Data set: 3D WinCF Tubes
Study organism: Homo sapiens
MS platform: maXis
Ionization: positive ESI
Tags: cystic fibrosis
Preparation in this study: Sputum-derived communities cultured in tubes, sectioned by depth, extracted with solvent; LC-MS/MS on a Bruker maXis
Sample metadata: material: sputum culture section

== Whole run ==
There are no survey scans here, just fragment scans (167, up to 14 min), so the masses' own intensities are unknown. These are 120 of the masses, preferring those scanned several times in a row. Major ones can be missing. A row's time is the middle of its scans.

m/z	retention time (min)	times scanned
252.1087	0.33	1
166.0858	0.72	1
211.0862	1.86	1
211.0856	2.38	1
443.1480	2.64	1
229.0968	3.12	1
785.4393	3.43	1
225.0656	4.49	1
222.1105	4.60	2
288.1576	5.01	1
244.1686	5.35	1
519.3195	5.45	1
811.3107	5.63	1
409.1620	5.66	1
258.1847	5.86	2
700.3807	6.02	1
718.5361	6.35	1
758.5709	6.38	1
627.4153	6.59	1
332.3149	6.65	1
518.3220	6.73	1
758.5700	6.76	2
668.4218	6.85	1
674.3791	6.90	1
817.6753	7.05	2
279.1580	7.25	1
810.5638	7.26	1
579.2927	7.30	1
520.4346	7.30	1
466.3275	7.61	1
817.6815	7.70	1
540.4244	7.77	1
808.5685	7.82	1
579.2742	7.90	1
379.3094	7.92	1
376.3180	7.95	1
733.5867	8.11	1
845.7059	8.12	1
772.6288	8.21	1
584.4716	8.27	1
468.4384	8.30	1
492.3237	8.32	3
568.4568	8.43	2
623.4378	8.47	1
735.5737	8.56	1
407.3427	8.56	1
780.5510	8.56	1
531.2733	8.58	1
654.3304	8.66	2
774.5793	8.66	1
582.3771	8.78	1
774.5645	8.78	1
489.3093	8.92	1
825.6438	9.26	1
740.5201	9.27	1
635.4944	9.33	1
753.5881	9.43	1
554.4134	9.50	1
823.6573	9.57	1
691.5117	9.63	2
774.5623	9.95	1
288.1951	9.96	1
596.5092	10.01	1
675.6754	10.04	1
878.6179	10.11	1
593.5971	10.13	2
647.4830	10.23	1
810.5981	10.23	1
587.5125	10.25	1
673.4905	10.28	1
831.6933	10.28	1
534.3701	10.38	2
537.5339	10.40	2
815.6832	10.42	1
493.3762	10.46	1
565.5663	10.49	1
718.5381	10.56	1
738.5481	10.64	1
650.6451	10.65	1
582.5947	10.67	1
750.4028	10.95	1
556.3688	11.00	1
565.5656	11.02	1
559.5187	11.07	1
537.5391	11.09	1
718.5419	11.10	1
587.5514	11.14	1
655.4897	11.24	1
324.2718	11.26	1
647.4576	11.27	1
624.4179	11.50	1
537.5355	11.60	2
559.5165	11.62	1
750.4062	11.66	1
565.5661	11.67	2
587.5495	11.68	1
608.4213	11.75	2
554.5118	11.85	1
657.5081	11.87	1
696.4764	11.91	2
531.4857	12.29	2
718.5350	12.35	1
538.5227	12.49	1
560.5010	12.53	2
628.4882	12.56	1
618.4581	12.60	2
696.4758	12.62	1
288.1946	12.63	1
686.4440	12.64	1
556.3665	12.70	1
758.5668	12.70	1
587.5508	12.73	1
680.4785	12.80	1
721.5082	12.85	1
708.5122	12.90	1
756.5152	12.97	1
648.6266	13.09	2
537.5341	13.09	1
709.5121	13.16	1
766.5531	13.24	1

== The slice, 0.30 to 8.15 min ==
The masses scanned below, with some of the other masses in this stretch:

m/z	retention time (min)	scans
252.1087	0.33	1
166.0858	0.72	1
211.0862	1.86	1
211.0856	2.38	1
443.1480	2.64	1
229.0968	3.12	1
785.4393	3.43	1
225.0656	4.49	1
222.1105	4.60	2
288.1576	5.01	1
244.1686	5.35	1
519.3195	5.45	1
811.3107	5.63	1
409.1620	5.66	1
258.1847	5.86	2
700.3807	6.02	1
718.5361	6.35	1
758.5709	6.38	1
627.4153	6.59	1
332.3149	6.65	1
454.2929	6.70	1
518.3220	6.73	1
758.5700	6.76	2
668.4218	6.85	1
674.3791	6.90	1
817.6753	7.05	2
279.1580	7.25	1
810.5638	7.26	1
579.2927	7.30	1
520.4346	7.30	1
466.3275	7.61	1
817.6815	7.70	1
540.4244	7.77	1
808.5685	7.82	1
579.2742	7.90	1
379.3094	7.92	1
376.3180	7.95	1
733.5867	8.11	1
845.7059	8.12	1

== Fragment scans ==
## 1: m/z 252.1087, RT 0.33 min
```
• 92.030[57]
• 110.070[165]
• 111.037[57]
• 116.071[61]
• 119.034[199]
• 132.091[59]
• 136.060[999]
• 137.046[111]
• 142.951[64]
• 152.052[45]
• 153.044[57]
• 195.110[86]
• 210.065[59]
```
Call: Tentatively Deoxyadenosine, Nc1ncnc2c1ncn2C1CC(O)C(CO)O1 (C10H13N5O3, [M+H]+).
Fragment ions:
  110.070 C5H8N3+
  116.071 C5H10NO2+
  119.034 C5H3N4+
  136.060 C5H6N5+
  137.046 C5H5N4O+
Possible structures for C10H13N5O3 [M+H]+ (probability):
  Deoxyadenosine, Nc1ncnc2c1ncn2C1CC(O)C(CO)O1 57%
  5'-deoxyadenosine, CC1OC(n2cnc3c(N)ncnc32)C(O)C1O 4%
  cordycepin, Nc1ncnc2c1ncn2C1OC(CO)CC1O 4%
  something else 35%

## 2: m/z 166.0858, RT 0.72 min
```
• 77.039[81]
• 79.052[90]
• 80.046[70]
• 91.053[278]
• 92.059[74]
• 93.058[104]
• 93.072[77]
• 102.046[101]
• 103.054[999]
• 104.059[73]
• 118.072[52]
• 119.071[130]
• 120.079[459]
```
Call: Losses from the precursor: C2H5NO2 to 91.053. Low-mass fragments fit 103.054 C8H7+, 77.039 C6H5+.

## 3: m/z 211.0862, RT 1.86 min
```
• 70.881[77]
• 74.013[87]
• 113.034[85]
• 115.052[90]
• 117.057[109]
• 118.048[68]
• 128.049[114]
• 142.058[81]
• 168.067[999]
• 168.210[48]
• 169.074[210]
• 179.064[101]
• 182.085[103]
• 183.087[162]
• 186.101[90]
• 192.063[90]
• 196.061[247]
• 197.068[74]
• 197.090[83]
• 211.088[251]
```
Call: Ion C13H11N2O+, likely [M+H]+ of C13H10N2O; structure open. A better scan would help confirm this.
Fragment ions:
  115.052 C9H7+
  128.049 C9H6N+
  211.088 C13H11N2O+ (precursor)
Possible structures (probability):
  Pyocyanin, C[n+]1c2ccccc2nc2c([O-])cccc21 as [M+H]+ 23%
  C[n+]1c2ccccc2nc2cc(O)ccc21 as [M]+ 11%
  2-Methoxyphenazine, COc1ccc2nc3ccccc3nc2c1 as [M+H]+ 4%
  something else 62%

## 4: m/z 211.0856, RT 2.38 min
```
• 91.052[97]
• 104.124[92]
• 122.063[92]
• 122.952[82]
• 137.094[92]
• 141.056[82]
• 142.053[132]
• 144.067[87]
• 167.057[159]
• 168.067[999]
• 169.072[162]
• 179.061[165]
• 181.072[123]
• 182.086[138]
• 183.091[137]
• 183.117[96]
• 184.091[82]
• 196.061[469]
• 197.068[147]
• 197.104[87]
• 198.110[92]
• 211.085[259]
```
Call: Ion C13H11N2O+, likely [M+H]+ of C13H10N2O; structure open.
Fragment ions:
  179.061 C12H7N2+
  183.091 C12H11N2+
  211.085 C13H11N2O+ (precursor)
Possible structures (probability):
  1-Methoxyphenazine, COc1cccc2nc3ccccc3nc12 as [M+H]+ 14%
  C[n+]1c2ccccc2nc2cc(O)ccc21 as [M]+ 7%
  Pyocyanin, C[n+]1c2ccccc2nc2c([O-])cccc21 as [M+H]+ 7%
  something else 72%

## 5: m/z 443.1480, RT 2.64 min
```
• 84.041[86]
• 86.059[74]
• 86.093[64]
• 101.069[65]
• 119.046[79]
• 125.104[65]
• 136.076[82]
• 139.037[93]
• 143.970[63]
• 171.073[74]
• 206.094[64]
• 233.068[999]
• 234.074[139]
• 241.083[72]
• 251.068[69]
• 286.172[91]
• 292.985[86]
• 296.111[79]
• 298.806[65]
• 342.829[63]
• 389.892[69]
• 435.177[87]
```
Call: Best ion formula, uncertain: C26H20N4NaO2+. This ion alone may not settle the call.
Fragment ions:
  84.041 C2H7NNaO+
  86.059 C4H8NO+
  101.069 C4H9N2O+
  119.046 C6H8NaO+
  136.076 C8H10NO+
  206.094 C13H13NNa+
  233.068 C13H10N2NaO+

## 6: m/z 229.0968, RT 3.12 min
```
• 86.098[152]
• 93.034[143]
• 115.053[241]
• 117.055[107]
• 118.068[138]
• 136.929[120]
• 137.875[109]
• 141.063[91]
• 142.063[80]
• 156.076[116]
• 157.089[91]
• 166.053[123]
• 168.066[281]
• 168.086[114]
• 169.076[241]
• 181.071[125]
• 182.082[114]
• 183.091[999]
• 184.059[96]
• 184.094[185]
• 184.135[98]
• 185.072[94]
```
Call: Ion C13H13N2O2+, likely [M+H]+ of C13H12N2O2; structure open.
Fragment ions:
  93.034 C6H5O+
  115.053 C9H7+
  142.063 C10H8N+
  169.076 C11H9N2+
  183.091 C12H11N2+

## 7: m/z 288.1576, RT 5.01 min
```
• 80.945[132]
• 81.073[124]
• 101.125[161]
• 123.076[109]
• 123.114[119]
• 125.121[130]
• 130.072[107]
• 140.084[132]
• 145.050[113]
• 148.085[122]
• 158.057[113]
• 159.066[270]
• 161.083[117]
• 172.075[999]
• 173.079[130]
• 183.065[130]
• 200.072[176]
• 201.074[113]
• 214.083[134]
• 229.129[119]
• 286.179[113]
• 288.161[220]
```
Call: The ion is C17H22NO3+. A better scan would help confirm this.

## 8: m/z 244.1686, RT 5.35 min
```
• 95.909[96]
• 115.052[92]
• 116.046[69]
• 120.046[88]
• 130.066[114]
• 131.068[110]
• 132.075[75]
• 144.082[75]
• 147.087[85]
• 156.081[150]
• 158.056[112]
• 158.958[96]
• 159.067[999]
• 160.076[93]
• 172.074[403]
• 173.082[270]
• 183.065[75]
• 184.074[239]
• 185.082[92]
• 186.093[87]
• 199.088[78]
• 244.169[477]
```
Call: Ion C16H22NO+, likely [M+H]+ of C16H21NO; structure open.
Fragment ions:
  156.081 C11H10N+
  160.076 C10H10NO+
  172.074 C11H10NO+

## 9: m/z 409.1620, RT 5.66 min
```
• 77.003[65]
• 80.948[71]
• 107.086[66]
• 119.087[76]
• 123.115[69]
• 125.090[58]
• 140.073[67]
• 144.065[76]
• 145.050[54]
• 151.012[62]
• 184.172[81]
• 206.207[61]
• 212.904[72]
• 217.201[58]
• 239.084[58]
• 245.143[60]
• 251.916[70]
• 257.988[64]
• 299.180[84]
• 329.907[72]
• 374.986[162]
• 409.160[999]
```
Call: Best ion formula, uncertain: C22H26NaO6+. A better scan would help confirm this.

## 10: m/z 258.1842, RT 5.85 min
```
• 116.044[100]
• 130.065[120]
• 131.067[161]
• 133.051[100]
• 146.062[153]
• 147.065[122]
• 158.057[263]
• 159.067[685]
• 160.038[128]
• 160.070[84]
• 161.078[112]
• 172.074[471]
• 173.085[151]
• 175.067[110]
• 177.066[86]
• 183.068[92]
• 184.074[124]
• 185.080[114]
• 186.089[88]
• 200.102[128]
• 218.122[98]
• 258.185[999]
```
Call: Ion C17H24NO+, likely [M+H]+ of C17H23NO; structure open.

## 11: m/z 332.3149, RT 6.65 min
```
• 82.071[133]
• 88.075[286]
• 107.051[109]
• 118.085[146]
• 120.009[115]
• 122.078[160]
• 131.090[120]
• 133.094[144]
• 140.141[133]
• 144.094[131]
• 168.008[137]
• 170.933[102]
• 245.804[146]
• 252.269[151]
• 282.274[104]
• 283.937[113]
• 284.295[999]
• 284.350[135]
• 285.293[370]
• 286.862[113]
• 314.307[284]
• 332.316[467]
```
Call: Best ion formula, uncertain: C19H42NO3+.

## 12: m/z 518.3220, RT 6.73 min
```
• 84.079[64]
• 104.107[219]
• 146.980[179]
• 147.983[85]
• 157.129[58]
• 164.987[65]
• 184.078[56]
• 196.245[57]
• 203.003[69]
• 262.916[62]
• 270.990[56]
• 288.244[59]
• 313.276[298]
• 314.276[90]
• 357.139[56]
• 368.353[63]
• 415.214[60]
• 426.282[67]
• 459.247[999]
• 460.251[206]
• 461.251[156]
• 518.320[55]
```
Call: Likely the lipid LPC 16:0 (C24H50NO7P, [M+Na]+).
Fragment ions:
  84.079 C5H10N+
  104.107 C5H14NO+
  146.980 C2H5NaO4P+
  368.353 C23H46NO2+
  459.247 C21H41NaO7P+
  518.320 C24H50NNaO7P+ (precursor)

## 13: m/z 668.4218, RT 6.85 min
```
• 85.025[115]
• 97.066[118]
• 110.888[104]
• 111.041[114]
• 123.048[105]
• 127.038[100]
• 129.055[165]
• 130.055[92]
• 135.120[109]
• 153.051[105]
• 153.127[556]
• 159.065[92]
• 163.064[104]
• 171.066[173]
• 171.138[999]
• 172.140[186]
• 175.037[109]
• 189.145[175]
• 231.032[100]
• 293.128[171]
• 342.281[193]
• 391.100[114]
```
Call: Ion C32H62NO13+, likely [M+NH4]+ of C32H58O13; structure open.
Fragment ions:
  127.038 C6H7O3+
  129.055 C6H9O3+
  153.127 C10H17O+
  159.065 C7H11O4+
  171.138 C10H19O2+
  175.037 C10H7O3+
  342.281 C23H36NO+

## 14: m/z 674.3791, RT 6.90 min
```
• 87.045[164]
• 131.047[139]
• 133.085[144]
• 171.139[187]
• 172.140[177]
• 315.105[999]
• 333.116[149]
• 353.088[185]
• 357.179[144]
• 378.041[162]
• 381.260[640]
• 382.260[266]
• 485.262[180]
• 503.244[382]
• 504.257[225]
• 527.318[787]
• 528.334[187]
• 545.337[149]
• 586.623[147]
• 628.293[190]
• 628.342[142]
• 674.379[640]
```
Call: Best ion formula, uncertain: C32H58NaO13+. What was isolated is the M+1 isotope of that ion.

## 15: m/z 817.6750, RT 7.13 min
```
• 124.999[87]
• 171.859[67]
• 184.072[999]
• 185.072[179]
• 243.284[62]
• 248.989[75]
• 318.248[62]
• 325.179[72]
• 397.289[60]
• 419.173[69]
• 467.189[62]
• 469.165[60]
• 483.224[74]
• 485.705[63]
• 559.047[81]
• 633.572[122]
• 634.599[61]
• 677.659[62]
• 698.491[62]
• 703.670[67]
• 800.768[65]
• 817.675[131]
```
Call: Best ion formula, uncertain: C46H94N2O7P+. A better scan would help confirm this.

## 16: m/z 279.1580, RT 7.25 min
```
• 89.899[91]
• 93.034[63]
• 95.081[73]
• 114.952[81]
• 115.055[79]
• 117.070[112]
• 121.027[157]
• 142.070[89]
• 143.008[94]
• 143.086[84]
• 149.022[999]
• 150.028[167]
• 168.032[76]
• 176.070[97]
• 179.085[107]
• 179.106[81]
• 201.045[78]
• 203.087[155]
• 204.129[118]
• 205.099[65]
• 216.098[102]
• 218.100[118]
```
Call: Tentatively Dibutyl phthalate, CCCCOC(=O)c1ccccc1C(=O)OCCCC or a related isomer (C16H22O4, [M+H]+). Class: Benzene and substituted derivatives.
Fragment ions:
  93.034 C6H5O+
  115.055 C9H7+
  117.070 C9H9+
  121.027 C7H5O2+
  143.086 C11H11+
  149.022 C8H5O3+
  179.085 C14H11+
  179.106 C11H15O2+

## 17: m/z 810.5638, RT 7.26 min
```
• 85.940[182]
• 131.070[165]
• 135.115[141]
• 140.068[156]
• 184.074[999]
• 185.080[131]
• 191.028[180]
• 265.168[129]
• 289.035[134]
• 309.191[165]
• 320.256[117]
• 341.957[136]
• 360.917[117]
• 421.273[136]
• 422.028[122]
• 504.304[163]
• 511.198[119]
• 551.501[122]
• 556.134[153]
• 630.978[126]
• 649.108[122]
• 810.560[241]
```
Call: Best ion formula, uncertain: C45H81NO9P+.

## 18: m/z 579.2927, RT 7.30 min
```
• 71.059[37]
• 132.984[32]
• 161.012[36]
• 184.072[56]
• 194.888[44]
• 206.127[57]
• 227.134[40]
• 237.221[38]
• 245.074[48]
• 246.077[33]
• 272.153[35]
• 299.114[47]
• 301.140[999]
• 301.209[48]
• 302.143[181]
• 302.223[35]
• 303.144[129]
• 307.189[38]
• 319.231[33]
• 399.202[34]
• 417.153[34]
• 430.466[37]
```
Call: Elutes with scan 16, and together they fit one molecule, C16H22O4, as [M+H]+ there and [2M+Na]+ here. The ion is then C32H44NaO8+.
Fragment ions:
  299.114 C14H19O7+
  301.140 C16H22NaO4+
  303.144 C14H23O7+

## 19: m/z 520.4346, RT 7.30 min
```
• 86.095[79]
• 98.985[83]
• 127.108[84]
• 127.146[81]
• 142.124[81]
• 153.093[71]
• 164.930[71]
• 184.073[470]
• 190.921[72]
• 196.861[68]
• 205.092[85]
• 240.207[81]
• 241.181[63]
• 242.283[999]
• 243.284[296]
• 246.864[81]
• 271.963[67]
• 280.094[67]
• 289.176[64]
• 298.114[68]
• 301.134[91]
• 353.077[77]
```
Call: Low-mass fragments fit 86.095 C5H12N+. Ranked ion formulas (unconfirmed): C32H58NO4+ 0.18.

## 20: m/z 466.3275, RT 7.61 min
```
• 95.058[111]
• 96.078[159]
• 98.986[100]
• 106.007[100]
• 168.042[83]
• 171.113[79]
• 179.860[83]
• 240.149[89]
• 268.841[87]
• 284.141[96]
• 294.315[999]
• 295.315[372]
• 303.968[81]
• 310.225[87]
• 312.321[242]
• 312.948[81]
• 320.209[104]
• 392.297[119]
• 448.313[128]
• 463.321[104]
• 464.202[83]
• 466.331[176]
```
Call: Likely the lipid LPE O-18:1 (C23H48NO6P, [M+H]+).

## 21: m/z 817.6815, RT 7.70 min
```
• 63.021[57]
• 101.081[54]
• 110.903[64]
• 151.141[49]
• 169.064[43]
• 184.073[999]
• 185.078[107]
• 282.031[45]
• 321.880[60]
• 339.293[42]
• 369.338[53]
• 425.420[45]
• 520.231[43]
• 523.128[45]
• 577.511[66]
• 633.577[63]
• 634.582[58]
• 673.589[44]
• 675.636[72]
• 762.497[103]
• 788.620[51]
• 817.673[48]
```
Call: A weak lead: PC O-38:2, C46H90NO7P, [M+NH4]+.
Fragment ions:
  63.021 C5H3+
  169.064 C12H9O+
  634.582 C37H81NO4P+
  673.589 C40H82O5P+
  817.673 C46H94N2O7P+ (precursor)

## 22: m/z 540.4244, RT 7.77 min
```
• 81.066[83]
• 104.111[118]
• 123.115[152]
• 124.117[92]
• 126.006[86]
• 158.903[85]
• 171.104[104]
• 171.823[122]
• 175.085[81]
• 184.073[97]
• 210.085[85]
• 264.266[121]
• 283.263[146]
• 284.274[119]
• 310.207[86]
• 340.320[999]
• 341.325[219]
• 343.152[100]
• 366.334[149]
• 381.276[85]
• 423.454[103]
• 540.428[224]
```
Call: Best ion formula, uncertain: C31H58NO6+.
Fragment ions:
  264.266 C18H34N+
  283.263 C18H35O2+
  340.320 C21H42NO2+
  366.334 C23H44NO2+
  540.428 C31H58NO6+ (precursor)

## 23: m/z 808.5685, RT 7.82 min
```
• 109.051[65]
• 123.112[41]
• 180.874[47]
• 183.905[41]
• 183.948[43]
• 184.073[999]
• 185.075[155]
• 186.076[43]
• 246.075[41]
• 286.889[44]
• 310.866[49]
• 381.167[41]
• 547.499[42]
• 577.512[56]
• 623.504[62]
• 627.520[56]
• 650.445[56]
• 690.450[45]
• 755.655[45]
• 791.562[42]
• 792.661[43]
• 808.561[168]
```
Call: Best ion formula, uncertain: C42H83NO11P+.
Possible structures (probability):
  CCCCCCCCCCCCCCCC(=O)OCC(COP(=O)([O-])OCC[N+](C)(C)C)OC(=O)CCCCCCCC1OOC(CCCCCCCC)O1 as [M+H]+ 44%
  CCCCCCCCCCCCCCCC(=O)OCC(COP(=O)(O)OCC[N+](C)(C)C)OC(=O)CCCCCCCC1OOOC1CCCCCCCC as [M]+ 5%
  something else 51%

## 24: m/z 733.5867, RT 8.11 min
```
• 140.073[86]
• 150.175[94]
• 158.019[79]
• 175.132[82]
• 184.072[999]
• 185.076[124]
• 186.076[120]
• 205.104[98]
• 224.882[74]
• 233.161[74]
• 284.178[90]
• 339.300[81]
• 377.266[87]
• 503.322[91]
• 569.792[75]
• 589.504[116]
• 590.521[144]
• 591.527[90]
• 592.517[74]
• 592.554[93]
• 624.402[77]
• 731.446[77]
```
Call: Likely the lipid SM 35:0;O4 (C40H83N2O8P, [M+H-H2O]+).
Fragment ions:
  175.132 C9H19O3+
  339.300 C20H39N2O2+

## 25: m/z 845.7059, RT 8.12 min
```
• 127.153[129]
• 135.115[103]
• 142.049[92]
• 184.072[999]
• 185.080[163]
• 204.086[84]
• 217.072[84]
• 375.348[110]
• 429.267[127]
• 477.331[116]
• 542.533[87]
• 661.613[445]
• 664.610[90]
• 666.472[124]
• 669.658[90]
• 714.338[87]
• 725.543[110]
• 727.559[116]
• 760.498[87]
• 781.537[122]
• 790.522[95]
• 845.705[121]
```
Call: A weak lead: PC O-40:2, C48H94NO7P, [M+NH4]+. A better scan would help confirm this.
Fragment ions:
  135.115 C10H15+
  142.049 C6H8NO3+
  185.080 C9H13O4+
  477.331 C25H50O6P+
  845.705 C48H98N2O7P+ (precursor)

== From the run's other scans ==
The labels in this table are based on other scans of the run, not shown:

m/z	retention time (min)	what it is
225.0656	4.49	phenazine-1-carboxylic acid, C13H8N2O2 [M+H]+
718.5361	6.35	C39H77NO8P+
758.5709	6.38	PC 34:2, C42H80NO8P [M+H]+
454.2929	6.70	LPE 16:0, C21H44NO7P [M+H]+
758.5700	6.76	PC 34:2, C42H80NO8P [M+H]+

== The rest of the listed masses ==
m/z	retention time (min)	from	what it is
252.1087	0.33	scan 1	tentatively Deoxyadenosine, C10H13N5O3 [M+H]+
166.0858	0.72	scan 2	unknown
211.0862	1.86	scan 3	probably C13H10N2O [M+H]+
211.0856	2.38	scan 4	probably C13H10N2O [M+H]+
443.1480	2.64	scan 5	tentatively C26H20N4NaO2+
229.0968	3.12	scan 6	probably C13H12N2O2 [M+H]+
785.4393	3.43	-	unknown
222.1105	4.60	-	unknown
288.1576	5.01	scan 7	probably C17H22NO3+
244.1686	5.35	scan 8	probably C16H21NO [M+H]+
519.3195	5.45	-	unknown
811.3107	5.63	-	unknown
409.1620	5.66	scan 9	tentatively C22H26NaO6+
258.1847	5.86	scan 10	probably C17H23NO [M+H]+
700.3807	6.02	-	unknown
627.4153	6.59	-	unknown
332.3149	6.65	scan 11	tentatively C19H42NO3+
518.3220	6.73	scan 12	likely LPC 16:0, C24H50NO7P [M+Na]+
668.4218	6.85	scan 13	probably C32H58O13 [M+NH4]+
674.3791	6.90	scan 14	perhaps an isotope peak of C32H58NaO13+
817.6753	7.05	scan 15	tentatively C46H94N2O7P+
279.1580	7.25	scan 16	tentatively Dibutyl phthalate or an isomer, C16H22O4 [M+H]+, usually a lab contaminant
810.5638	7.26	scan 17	tentatively C45H81NO9P+
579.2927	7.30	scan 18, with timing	probably [2M+Na]+ of the molecule that gives 279.1580 (tentatively Dibutyl phthalate or an isomer), usually a lab contaminant
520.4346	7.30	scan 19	unknown
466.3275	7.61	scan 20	likely LPE O-18:1, C23H48NO6P [M+H]+
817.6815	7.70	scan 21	tentatively PC O-38:2, C46H90NO7P [M+NH4]+
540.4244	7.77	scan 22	tentatively C31H58NO6+
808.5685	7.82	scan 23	tentatively C42H83NO11P+
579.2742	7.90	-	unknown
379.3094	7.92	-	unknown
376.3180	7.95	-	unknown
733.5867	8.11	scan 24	likely SM 35:0;O4, C40H83N2O8P [M+H-H2O]+
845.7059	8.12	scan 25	tentatively PC O-40:2, C48H94NO7P [M+NH4]+

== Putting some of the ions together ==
- At 7.25 min, 2 masses probably come from one molecule, tentatively Dibutyl phthalate or an isomer (C16H22O4), usually a lab contaminant: 279.1580 [M+H]+ and 579.2927 [2M+Na]+.